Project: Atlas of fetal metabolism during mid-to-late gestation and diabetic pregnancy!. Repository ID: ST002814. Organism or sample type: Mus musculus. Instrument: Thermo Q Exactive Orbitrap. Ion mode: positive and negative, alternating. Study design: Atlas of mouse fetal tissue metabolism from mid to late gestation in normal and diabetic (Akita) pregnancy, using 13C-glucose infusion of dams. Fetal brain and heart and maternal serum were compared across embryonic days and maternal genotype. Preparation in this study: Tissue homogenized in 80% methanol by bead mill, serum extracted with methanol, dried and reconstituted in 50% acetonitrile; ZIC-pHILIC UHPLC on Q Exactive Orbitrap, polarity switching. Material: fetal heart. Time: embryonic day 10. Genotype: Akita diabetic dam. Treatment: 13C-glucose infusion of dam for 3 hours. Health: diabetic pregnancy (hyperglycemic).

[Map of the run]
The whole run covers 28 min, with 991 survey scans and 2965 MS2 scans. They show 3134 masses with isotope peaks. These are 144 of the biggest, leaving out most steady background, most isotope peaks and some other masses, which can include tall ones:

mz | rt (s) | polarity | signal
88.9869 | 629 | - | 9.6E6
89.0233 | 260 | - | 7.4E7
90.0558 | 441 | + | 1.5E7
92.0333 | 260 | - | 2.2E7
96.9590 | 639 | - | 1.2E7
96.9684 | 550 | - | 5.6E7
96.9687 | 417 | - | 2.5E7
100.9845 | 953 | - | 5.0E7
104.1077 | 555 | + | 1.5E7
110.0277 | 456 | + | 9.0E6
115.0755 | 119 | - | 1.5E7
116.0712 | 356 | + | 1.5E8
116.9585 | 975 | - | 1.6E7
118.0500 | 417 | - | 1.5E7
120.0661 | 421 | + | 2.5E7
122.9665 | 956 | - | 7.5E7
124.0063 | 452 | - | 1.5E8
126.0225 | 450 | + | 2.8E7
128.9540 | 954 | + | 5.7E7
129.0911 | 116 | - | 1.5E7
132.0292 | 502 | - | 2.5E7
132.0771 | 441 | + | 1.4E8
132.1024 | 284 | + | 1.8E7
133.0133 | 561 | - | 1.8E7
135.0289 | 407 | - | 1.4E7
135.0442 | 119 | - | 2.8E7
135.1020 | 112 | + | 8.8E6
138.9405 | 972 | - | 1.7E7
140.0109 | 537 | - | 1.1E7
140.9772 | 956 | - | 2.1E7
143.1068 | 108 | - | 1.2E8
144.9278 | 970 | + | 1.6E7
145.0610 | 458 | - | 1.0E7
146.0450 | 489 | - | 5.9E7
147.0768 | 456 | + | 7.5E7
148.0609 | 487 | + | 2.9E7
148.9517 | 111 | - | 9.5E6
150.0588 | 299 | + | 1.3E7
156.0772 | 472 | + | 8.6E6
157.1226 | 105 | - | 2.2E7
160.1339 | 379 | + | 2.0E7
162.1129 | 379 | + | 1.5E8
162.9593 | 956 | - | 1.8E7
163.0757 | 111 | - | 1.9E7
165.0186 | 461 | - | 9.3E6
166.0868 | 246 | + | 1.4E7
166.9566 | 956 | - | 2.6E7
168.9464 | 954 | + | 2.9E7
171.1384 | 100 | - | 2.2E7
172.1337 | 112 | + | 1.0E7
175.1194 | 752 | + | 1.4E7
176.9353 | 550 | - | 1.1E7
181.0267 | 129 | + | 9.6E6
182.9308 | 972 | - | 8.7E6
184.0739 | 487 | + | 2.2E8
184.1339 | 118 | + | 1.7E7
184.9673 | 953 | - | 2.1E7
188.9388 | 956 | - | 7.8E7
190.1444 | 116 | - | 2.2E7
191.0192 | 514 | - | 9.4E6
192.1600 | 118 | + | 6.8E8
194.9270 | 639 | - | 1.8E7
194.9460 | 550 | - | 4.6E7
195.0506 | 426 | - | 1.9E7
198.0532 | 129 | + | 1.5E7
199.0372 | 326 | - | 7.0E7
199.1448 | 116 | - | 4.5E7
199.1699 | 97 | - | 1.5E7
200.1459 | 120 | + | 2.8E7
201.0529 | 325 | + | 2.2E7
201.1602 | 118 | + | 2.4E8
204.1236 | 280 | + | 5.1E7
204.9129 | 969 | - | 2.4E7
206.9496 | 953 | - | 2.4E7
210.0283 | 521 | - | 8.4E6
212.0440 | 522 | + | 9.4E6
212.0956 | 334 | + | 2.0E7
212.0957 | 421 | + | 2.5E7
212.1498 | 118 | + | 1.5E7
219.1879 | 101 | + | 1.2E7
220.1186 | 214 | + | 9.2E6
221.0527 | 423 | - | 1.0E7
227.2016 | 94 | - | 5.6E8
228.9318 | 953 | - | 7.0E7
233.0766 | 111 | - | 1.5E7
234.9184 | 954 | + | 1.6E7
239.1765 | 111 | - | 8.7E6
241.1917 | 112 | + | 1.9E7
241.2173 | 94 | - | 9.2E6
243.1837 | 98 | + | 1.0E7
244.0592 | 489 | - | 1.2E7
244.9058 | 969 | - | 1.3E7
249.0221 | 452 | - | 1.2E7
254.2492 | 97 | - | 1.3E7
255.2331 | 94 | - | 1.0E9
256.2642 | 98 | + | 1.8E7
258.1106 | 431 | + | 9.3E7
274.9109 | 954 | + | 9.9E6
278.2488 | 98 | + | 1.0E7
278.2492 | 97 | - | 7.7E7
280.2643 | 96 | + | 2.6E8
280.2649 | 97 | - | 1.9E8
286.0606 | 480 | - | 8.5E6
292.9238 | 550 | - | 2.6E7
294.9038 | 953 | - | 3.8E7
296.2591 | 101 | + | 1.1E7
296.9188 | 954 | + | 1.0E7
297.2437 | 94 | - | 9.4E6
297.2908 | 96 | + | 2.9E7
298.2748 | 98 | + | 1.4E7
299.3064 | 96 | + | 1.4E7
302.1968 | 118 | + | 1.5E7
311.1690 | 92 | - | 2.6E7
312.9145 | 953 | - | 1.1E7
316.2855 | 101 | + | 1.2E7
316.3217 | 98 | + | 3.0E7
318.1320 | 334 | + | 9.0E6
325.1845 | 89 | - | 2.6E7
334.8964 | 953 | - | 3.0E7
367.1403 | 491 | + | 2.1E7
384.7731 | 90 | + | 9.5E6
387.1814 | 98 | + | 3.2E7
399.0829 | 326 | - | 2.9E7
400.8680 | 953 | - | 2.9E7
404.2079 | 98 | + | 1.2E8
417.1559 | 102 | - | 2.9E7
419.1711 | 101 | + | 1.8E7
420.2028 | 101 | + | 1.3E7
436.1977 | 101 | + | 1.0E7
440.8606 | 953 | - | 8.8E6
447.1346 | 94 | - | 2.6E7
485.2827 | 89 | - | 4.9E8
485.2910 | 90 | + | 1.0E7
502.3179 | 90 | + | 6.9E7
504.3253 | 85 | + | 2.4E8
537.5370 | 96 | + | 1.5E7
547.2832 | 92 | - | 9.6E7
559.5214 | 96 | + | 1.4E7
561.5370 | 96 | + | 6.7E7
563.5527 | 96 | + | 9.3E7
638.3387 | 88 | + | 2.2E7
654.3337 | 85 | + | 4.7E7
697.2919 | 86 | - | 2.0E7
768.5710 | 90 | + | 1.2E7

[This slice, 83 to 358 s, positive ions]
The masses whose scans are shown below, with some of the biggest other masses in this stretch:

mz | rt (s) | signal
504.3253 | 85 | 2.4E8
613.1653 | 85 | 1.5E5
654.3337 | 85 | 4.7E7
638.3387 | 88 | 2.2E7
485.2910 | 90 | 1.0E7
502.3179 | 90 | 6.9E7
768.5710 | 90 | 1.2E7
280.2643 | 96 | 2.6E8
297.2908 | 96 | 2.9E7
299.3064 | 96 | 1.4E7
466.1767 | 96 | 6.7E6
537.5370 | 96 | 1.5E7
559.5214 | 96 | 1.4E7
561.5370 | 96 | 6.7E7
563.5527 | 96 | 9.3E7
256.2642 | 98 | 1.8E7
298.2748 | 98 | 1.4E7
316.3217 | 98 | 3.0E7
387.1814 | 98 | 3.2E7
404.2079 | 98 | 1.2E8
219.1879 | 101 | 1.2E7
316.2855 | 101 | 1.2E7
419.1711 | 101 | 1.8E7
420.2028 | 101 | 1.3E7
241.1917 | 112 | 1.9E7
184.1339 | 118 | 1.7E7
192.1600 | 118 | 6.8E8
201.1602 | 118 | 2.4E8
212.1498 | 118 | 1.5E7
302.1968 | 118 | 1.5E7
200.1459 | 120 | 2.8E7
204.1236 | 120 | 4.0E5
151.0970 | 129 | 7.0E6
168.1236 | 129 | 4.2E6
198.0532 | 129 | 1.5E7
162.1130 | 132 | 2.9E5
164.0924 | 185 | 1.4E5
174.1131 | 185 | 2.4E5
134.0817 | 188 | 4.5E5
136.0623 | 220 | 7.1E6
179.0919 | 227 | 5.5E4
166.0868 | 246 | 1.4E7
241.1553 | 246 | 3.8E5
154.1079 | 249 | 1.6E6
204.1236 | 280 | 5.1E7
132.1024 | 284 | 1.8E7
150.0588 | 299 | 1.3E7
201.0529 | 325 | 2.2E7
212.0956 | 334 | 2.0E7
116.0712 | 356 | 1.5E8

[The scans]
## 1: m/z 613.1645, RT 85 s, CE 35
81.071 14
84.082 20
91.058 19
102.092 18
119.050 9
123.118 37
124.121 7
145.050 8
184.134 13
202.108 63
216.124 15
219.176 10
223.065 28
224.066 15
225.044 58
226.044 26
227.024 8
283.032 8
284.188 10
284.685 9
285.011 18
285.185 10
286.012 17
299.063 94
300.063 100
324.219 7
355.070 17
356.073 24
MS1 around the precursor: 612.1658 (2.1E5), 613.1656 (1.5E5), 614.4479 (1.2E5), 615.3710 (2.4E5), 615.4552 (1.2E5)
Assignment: Low-mass fragments fit 123.118 C9H15+, 102.092 C5H12NO+, 84.082 C5H10N+, 81.071 C6H9+. Possible markers: 84.082 (lysine or pipecolate immonium).

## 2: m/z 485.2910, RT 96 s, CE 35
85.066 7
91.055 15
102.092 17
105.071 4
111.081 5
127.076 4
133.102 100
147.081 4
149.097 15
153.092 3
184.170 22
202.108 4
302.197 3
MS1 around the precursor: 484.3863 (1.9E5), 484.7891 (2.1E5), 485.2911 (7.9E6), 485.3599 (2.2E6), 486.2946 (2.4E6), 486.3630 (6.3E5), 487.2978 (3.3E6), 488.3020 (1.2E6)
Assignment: Likely CCCc1ccc(C2OC(C(O)CO)C3OC(c4ccc(CCC)cc4)OC(CCC)C3O2)cc1 (C29H40O6, [M+H]+). Class: Benzene and substituted derivatives.
Chance of each structure for C29H40O6 [M+H]+: CCCc1ccc(C2OC(C(O)CO)C3OC(c4ccc(CCC)cc4)OC(CCC)C3O2)cc1, p=71%; none of these, p=29%
Peak formulas, by exact mass: 149.097 C10H13O+; 147.081 C10H11O+; 133.102 C10H13+; 127.076 C7H11O2+; 111.081 C7H11O+; 105.071 C8H9+; 91.055 C7H7+ benzyl/tropylium; 85.066 C5H9O+

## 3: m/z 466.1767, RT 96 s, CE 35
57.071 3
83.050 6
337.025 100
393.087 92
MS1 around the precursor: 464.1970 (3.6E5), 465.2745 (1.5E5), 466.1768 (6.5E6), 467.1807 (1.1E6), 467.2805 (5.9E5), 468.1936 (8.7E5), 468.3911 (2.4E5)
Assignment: Low-mass fragments fit 83.050 C5H7O+.

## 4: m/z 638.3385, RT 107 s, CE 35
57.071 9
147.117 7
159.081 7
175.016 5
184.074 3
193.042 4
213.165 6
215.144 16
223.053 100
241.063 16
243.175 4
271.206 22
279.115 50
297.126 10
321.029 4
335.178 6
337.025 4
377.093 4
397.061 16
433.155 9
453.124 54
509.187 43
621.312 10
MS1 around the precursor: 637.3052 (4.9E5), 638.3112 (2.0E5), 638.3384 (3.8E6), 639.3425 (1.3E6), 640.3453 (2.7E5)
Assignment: Tentatively CC(C)(C)c1ccc(OP2OCC3(CO2)COP(=O)(Oc2ccc(C(C)(C)C)cc2C(C)(C)C)OC3)c(C(C)(C)C)c1 (C33H50O7P2, [M+NH4]+).
Chance of each structure for C33H50O7P2 [M+NH4]+: CC(C)(C)c1ccc(OP2OCC3(CO2)COP(=O)(Oc2ccc(C(C)(C)C)cc2C(C)(C)C)OC3)c(C(C)(C)C)c1, p=53%; none of these, p=47%
Peak formulas, by exact mass: 621.312 C33H51O7P2+ (NH3 lost); 509.187 C25H35O7P2+ (C8H19N lost); 453.124 C21H27O7P2+ (C12H27N lost); 433.155 C19H31O7P2+; 397.061 C17H19O7P2+; 297.126 C15H22O4P+; 271.206 C19H27O+; 243.175 C17H23O+; 241.063 C11H14O4P+; 223.053 C11H12O3P+; 215.144 C15H19O+; 213.165 C16H21+; 175.016 C6H8O4P+; 159.081 C11H11O+; 147.117 C11H15+; 57.071 C4H9+

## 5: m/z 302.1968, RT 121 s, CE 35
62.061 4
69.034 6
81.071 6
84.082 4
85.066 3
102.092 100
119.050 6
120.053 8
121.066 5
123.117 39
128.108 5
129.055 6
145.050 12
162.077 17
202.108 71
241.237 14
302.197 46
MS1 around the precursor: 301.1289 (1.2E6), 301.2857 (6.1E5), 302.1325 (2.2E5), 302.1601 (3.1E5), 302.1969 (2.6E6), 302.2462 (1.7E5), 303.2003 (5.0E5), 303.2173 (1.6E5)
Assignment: [M+H]+ of C15H27NO5; a weak lead is CC1(C)CC(OC(=O)CCC(=O)O)CC(C)(C)N1CCO or something close to it.
Peak formulas, by exact mass: 302.197 precursor; 202.108 C9H16NO4+ (C6H12O lost); 162.077 C6H12NO4+ (C9H16O lost); 145.050 C6H9O4+ (C9H19NO lost); 129.055 C6H9O3+ (C9H19NO2 lost); 128.108 C7H14NO+ (C8H14O4 lost); 123.117 C9H15+ (C6H13NO5 lost); 121.066 C8H9O+; 119.050 C8H7O+; 102.092 C5H12NO+; 81.071 C6H9+; 69.034 C4H5O+; 62.061 C2H8NO+

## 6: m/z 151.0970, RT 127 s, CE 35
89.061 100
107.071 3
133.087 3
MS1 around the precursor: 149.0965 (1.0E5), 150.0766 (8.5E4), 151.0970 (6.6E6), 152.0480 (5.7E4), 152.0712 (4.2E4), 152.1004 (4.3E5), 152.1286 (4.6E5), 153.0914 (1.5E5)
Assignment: Likely Triethylene glycol, OCCOCCOCCO (C6H14O4, [M+H]+). Class: Organooxygen compounds.
Chance of each structure for C6H14O4 [M+H]+: Triethylene glycol, OCCOCCOCCO, p=81%; none of these, p=19%
Peak formulas, by exact mass: 89.061 C4H9O2+ (C2H6O2 lost)

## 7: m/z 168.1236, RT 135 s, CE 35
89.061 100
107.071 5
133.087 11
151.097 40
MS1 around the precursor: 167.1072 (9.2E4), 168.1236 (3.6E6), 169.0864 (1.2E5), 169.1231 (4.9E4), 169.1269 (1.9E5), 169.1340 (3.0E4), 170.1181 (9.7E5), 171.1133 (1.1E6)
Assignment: Comes out with scan 6, and the two masses fit one molecule, C6H14O4, as [M+H]+ there and [M+NH4]+ here. Likely Triethylene glycol, OCCOCCOCCO (C6H14O4, [M+NH4]+). Class: Organooxygen compounds.
Chance of each structure for C6H14O4 [M+NH4]+: Triethylene glycol, OCCOCCOCCO, p=81%; none of these, p=19%
Peak formulas, by exact mass: 151.097 C6H15O4+ (NH3 lost); 133.087 C6H13O3+ (H2O + NH3 lost); 107.071 C4H11O3+ (C2H7NO lost); 89.061 C4H9O2+

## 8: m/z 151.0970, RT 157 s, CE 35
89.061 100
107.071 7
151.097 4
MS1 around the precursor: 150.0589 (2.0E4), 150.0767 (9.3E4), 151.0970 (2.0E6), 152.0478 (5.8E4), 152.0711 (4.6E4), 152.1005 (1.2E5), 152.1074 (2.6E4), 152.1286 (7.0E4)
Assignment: Likely Triethylene glycol, OCCOCCOCCO (C6H14O4, [M+H]+).
Chance of each structure for C6H14O4 [M+H]+: Triethylene glycol, OCCOCCOCCO, p=81%; none of these, p=19%
Peak formulas, by exact mass: 151.097 precursor; 107.071 C4H11O3+ (C2H4O lost); 89.061 C4H9O2+ (C2H6O2 lost)

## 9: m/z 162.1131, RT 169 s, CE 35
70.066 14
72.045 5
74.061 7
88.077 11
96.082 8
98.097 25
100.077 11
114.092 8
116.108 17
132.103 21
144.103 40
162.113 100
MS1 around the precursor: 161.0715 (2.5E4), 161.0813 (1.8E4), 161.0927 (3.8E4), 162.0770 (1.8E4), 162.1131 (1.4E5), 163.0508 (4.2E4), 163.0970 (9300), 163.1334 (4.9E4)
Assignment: Composition C7H16NO3+; not identified further. A better scan would help confirm this.
Peak formulas, by exact mass: 162.113 precursor; 144.103 C7H14NO2+ (H2O lost); 132.103 C6H14NO2+ (CH2O lost); 116.108 C6H14NO+ (CH2O2 lost); 114.092 C6H12NO+ (CH4O2 lost); 100.077 C5H10NO+ (C2H6O2 lost); 98.097 C6H12N+ (CH2O2 + H2O lost); 96.082 C6H10N+; 88.077 C4H10NO+ (C3H6O2 lost); 74.061 C3H8NO+ (C4H8O2 lost); 72.045 C3H6NO+ (C4H10O2 lost); 70.066 C4H8N+ (C3H8O3 lost)

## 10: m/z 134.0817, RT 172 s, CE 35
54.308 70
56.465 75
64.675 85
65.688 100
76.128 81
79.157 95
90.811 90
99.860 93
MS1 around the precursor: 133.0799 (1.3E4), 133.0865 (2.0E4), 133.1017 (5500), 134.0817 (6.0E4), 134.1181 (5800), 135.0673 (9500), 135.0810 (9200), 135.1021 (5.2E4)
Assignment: Composition C5H12NO3+; not identified further. A better scan would help confirm this. Some main peaks are unassigned, so the spectrum may be mixed.

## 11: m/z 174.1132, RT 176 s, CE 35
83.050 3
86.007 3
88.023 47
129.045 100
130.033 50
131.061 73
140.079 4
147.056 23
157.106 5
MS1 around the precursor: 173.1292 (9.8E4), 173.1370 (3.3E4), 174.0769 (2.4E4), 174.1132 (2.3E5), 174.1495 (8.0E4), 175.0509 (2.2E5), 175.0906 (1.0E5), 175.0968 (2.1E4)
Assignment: Composition C8H16NO3+; not identified further. A better scan would help confirm this. Some main peaks are unassigned, so the spectrum may be mixed.

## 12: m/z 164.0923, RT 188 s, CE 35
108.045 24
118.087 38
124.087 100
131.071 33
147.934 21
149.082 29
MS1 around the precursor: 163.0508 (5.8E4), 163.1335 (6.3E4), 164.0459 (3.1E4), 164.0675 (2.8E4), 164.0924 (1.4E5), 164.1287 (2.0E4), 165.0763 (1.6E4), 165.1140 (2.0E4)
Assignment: Ion C6H14NO4+, likely [M+H]+ of C6H13NO4; structure open.

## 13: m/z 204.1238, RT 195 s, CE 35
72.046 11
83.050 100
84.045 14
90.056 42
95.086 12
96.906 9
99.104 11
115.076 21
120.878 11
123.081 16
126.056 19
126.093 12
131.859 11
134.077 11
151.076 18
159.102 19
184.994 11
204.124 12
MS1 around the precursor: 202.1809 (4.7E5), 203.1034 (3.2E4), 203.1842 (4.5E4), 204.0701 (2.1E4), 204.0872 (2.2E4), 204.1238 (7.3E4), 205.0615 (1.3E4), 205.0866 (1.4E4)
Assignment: Best ion formula, uncertain: C9H18NO4+.
Peak formulas, by exact mass: 204.124 precursor; 159.102 C8H15O3+ (CH3NO lost); 151.076 C9H11O2+ (2 H2O + NH3 lost); 126.093 C7H12NO+ (C2H6O3 lost); 126.056 C6H8NO2+; 123.081 C8H11O+; 115.076 C6H11O2+ (C3H7NO2 lost); 95.086 C7H11+ (C2H7NO4 lost); 90.056 C3H8NO2+ (C6H10O2 lost); 84.045 C4H6NO+ (C5H12O3 lost); 83.050 C5H7O+ (C4H11NO3 lost); 72.046 C3H6NO+ (C6H12O3 lost)

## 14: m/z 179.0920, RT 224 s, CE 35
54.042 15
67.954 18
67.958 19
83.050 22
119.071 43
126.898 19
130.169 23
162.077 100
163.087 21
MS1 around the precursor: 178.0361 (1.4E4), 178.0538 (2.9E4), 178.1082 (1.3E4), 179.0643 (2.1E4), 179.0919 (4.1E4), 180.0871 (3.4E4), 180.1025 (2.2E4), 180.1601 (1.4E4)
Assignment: Best ion formula, uncertain: C7H15O5+. A better scan would help confirm this. Some main peaks are unassigned, so the spectrum may be mixed.

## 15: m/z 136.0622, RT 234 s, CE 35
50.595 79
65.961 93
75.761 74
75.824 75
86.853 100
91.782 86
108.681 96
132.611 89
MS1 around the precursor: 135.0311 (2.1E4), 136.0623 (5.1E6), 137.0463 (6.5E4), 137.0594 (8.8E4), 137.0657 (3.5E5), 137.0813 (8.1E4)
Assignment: Best ion formula, uncertain: C5H6N5+. A better scan would help confirm this. Some main peaks are unassigned, so the spectrum may be mixed.

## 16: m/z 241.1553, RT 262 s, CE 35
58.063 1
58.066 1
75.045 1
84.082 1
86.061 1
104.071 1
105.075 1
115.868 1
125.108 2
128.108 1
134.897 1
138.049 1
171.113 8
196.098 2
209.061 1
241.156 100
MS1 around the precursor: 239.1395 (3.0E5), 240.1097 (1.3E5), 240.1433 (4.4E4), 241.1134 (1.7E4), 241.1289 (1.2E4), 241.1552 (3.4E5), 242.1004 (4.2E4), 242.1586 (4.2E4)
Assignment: Best ion formula, uncertain: C12H21N2O3+.
Peak formulas, by exact mass: 241.156 precursor; 196.098 C10H14NO3+ (C2H7N lost); 171.113 C8H15N2O2+ (C4H6O lost); 128.108 C7H14NO+ (C5H7NO2 lost); 125.108 C7H13N2+ (C5H8O3 lost); 104.071 C4H10NO2+ (C8H11NO lost); 86.061 C4H8NO+ (C8H13NO2 lost); 84.082 C5H10N+ (C7H11NO3 lost); 75.045 C3H7O2+ (C9H14N2O lost); 58.066 C3H8N+ (C9H13NO3 lost)

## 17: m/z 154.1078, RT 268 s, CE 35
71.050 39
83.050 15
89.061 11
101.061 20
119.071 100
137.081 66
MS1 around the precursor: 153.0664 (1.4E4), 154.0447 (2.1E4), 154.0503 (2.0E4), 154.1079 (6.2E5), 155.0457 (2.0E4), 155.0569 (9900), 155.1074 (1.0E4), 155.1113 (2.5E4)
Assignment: Likely Pentaerythritol, OCC(CO)(CO)CO (C5H12O4, [M+NH4]+). Class: Organooxygen compounds.
Chance of each structure for C5H12O4 [M+NH4]+: Pentaerythritol, OCC(CO)(CO)CO, p=74%; 2-Methylerythritol, CC(O)(CO)C(O)CO, p=3%; none of these, p=23%
Peak formulas, by exact mass: 137.081 C5H13O4+ (NH3 lost); 119.071 C5H11O3+ (H2O + NH3 lost); 101.061 C5H9O2+ (2 H2O + NH3 lost); 89.061 C4H9O2+; 83.050 C5H7O+; 71.050 C4H7O+

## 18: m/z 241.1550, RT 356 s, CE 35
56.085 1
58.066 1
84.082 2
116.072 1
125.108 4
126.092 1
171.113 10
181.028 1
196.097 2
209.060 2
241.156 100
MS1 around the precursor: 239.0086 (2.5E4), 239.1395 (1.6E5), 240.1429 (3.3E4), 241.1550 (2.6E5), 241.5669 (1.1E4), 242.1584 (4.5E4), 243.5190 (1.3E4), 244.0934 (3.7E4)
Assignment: Best ion formula, uncertain: C12H21N2O3+.
Peak formulas, by exact mass: 241.156 precursor; 196.097 C10H14NO3+ (C2H7N lost); 171.113 C8H15N2O2+ (C4H6O lost); 126.092 C7H12NO+ (C5H9NO2 lost); 125.108 C7H13N2+ (C5H8O3 lost); 116.072 C5H10NO2+ (C7H11NO lost); 84.082 C5H10N+ (C7H11NO3 lost); 58.066 C3H8N+ (C9H13NO3 lost)

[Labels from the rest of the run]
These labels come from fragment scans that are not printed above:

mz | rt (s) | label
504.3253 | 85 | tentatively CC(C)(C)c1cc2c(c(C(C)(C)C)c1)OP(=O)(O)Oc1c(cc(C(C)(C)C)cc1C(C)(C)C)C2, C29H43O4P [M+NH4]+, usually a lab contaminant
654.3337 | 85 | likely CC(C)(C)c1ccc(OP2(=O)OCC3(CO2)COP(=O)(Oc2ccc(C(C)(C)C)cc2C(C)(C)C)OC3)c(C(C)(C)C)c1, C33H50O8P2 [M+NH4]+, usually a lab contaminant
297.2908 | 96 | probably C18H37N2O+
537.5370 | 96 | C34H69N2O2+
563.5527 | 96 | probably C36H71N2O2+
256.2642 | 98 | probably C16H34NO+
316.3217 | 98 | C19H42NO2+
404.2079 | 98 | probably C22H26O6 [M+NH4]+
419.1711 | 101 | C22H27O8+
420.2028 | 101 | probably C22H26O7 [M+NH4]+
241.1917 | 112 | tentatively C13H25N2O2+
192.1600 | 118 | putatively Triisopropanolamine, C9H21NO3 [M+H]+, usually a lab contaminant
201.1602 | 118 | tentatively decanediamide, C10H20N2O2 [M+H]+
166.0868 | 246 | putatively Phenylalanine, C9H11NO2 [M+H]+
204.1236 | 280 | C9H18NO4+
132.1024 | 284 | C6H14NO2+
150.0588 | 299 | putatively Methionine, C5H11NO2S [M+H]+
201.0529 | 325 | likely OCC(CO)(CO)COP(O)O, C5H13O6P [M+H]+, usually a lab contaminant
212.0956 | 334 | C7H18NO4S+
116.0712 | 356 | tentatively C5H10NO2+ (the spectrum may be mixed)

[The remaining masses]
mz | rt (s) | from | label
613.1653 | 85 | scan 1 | unknown
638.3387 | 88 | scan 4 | tentatively CC(C)(C)c1ccc(OP2OCC3(CO2)COP(=O)(Oc2ccc(C(C)(C)C)cc2C(C)(C)C)OC3)c(C(C)(C)C)c1, C33H50O7P2 [M+NH4]+, usually a lab contaminant
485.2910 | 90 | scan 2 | likely CCCc1ccc(C2OC(C(O)CO)C3OC(c4ccc(CCC)cc4)OC(CCC)C3O2)cc1, C29H40O6 [M+H]+
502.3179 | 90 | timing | probably [M+NH4]+ of the molecule that gives 485.2910 (C29H40O6)
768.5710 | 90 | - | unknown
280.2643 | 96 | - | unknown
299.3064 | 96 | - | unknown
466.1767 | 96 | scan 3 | unknown
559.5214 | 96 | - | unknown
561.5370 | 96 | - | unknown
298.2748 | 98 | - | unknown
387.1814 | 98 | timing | probably [M+H]+ of the molecule that gives 404.2079 (C22H26O6)
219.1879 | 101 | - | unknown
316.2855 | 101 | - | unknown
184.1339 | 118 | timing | probably [M+H-NH3]+ of the molecule that gives 201.1602 (tentatively decanediamide)
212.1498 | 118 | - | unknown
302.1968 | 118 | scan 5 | tentatively CC1(C)CC(OC(=O)CCC(=O)O)CC(C)(C)N1CCO or an isomer, C15H27NO5 [M+H]+, usually a lab contaminant
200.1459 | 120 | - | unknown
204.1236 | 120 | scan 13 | tentatively C9H18NO4+
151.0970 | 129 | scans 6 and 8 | likely Triethylene glycol, C6H14O4 [M+H]+, usually a lab contaminant
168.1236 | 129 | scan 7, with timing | probably [M+NH4]+ of the molecule that gives 151.0970 (likely Triethylene glycol), usually a lab contaminant
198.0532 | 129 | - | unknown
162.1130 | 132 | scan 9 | probably C7H16NO3+
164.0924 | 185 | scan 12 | probably C6H13NO4 [M+H]+
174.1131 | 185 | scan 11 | probably C8H16NO3+ (the spectrum may be mixed)
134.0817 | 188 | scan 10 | probably C5H12NO3+ (the spectrum may be mixed)
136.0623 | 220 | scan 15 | tentatively C5H6N5+ (the spectrum may be mixed)
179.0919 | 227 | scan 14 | tentatively C7H15O5+ (the spectrum may be mixed)
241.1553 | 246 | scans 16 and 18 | tentatively C12H21N2O3+
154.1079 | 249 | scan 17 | likely Pentaerythritol, C5H12O4 [M+NH4]+

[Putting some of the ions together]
- At 90 s, 2 masses probably come from one molecule, likely CCCc1ccc(C2OC(C(O)CO)C3OC(c4ccc(CCC)cc4)OC(CCC)C3O2)cc1 (C29H40O6): 485.2910 [M+H]+ and 502.3179 [M+NH4]+.
- At 98 s, 2 masses probably come from one molecule, C22H26O6: 404.2079 [M+NH4]+ and 387.1814 [M+H]+.
- At 118 s, 2 masses probably come from one molecule, tentatively decanediamide (C10H20N2O2): 201.1602 [M+H]+ and 184.1339 [M+H-NH3]+.
- At 129 s, 2 masses probably come from one molecule, likely Triethylene glycol (C6H14O4), usually a lab contaminant: 151.0970 [M+H]+ and 168.1236 [M+NH4]+.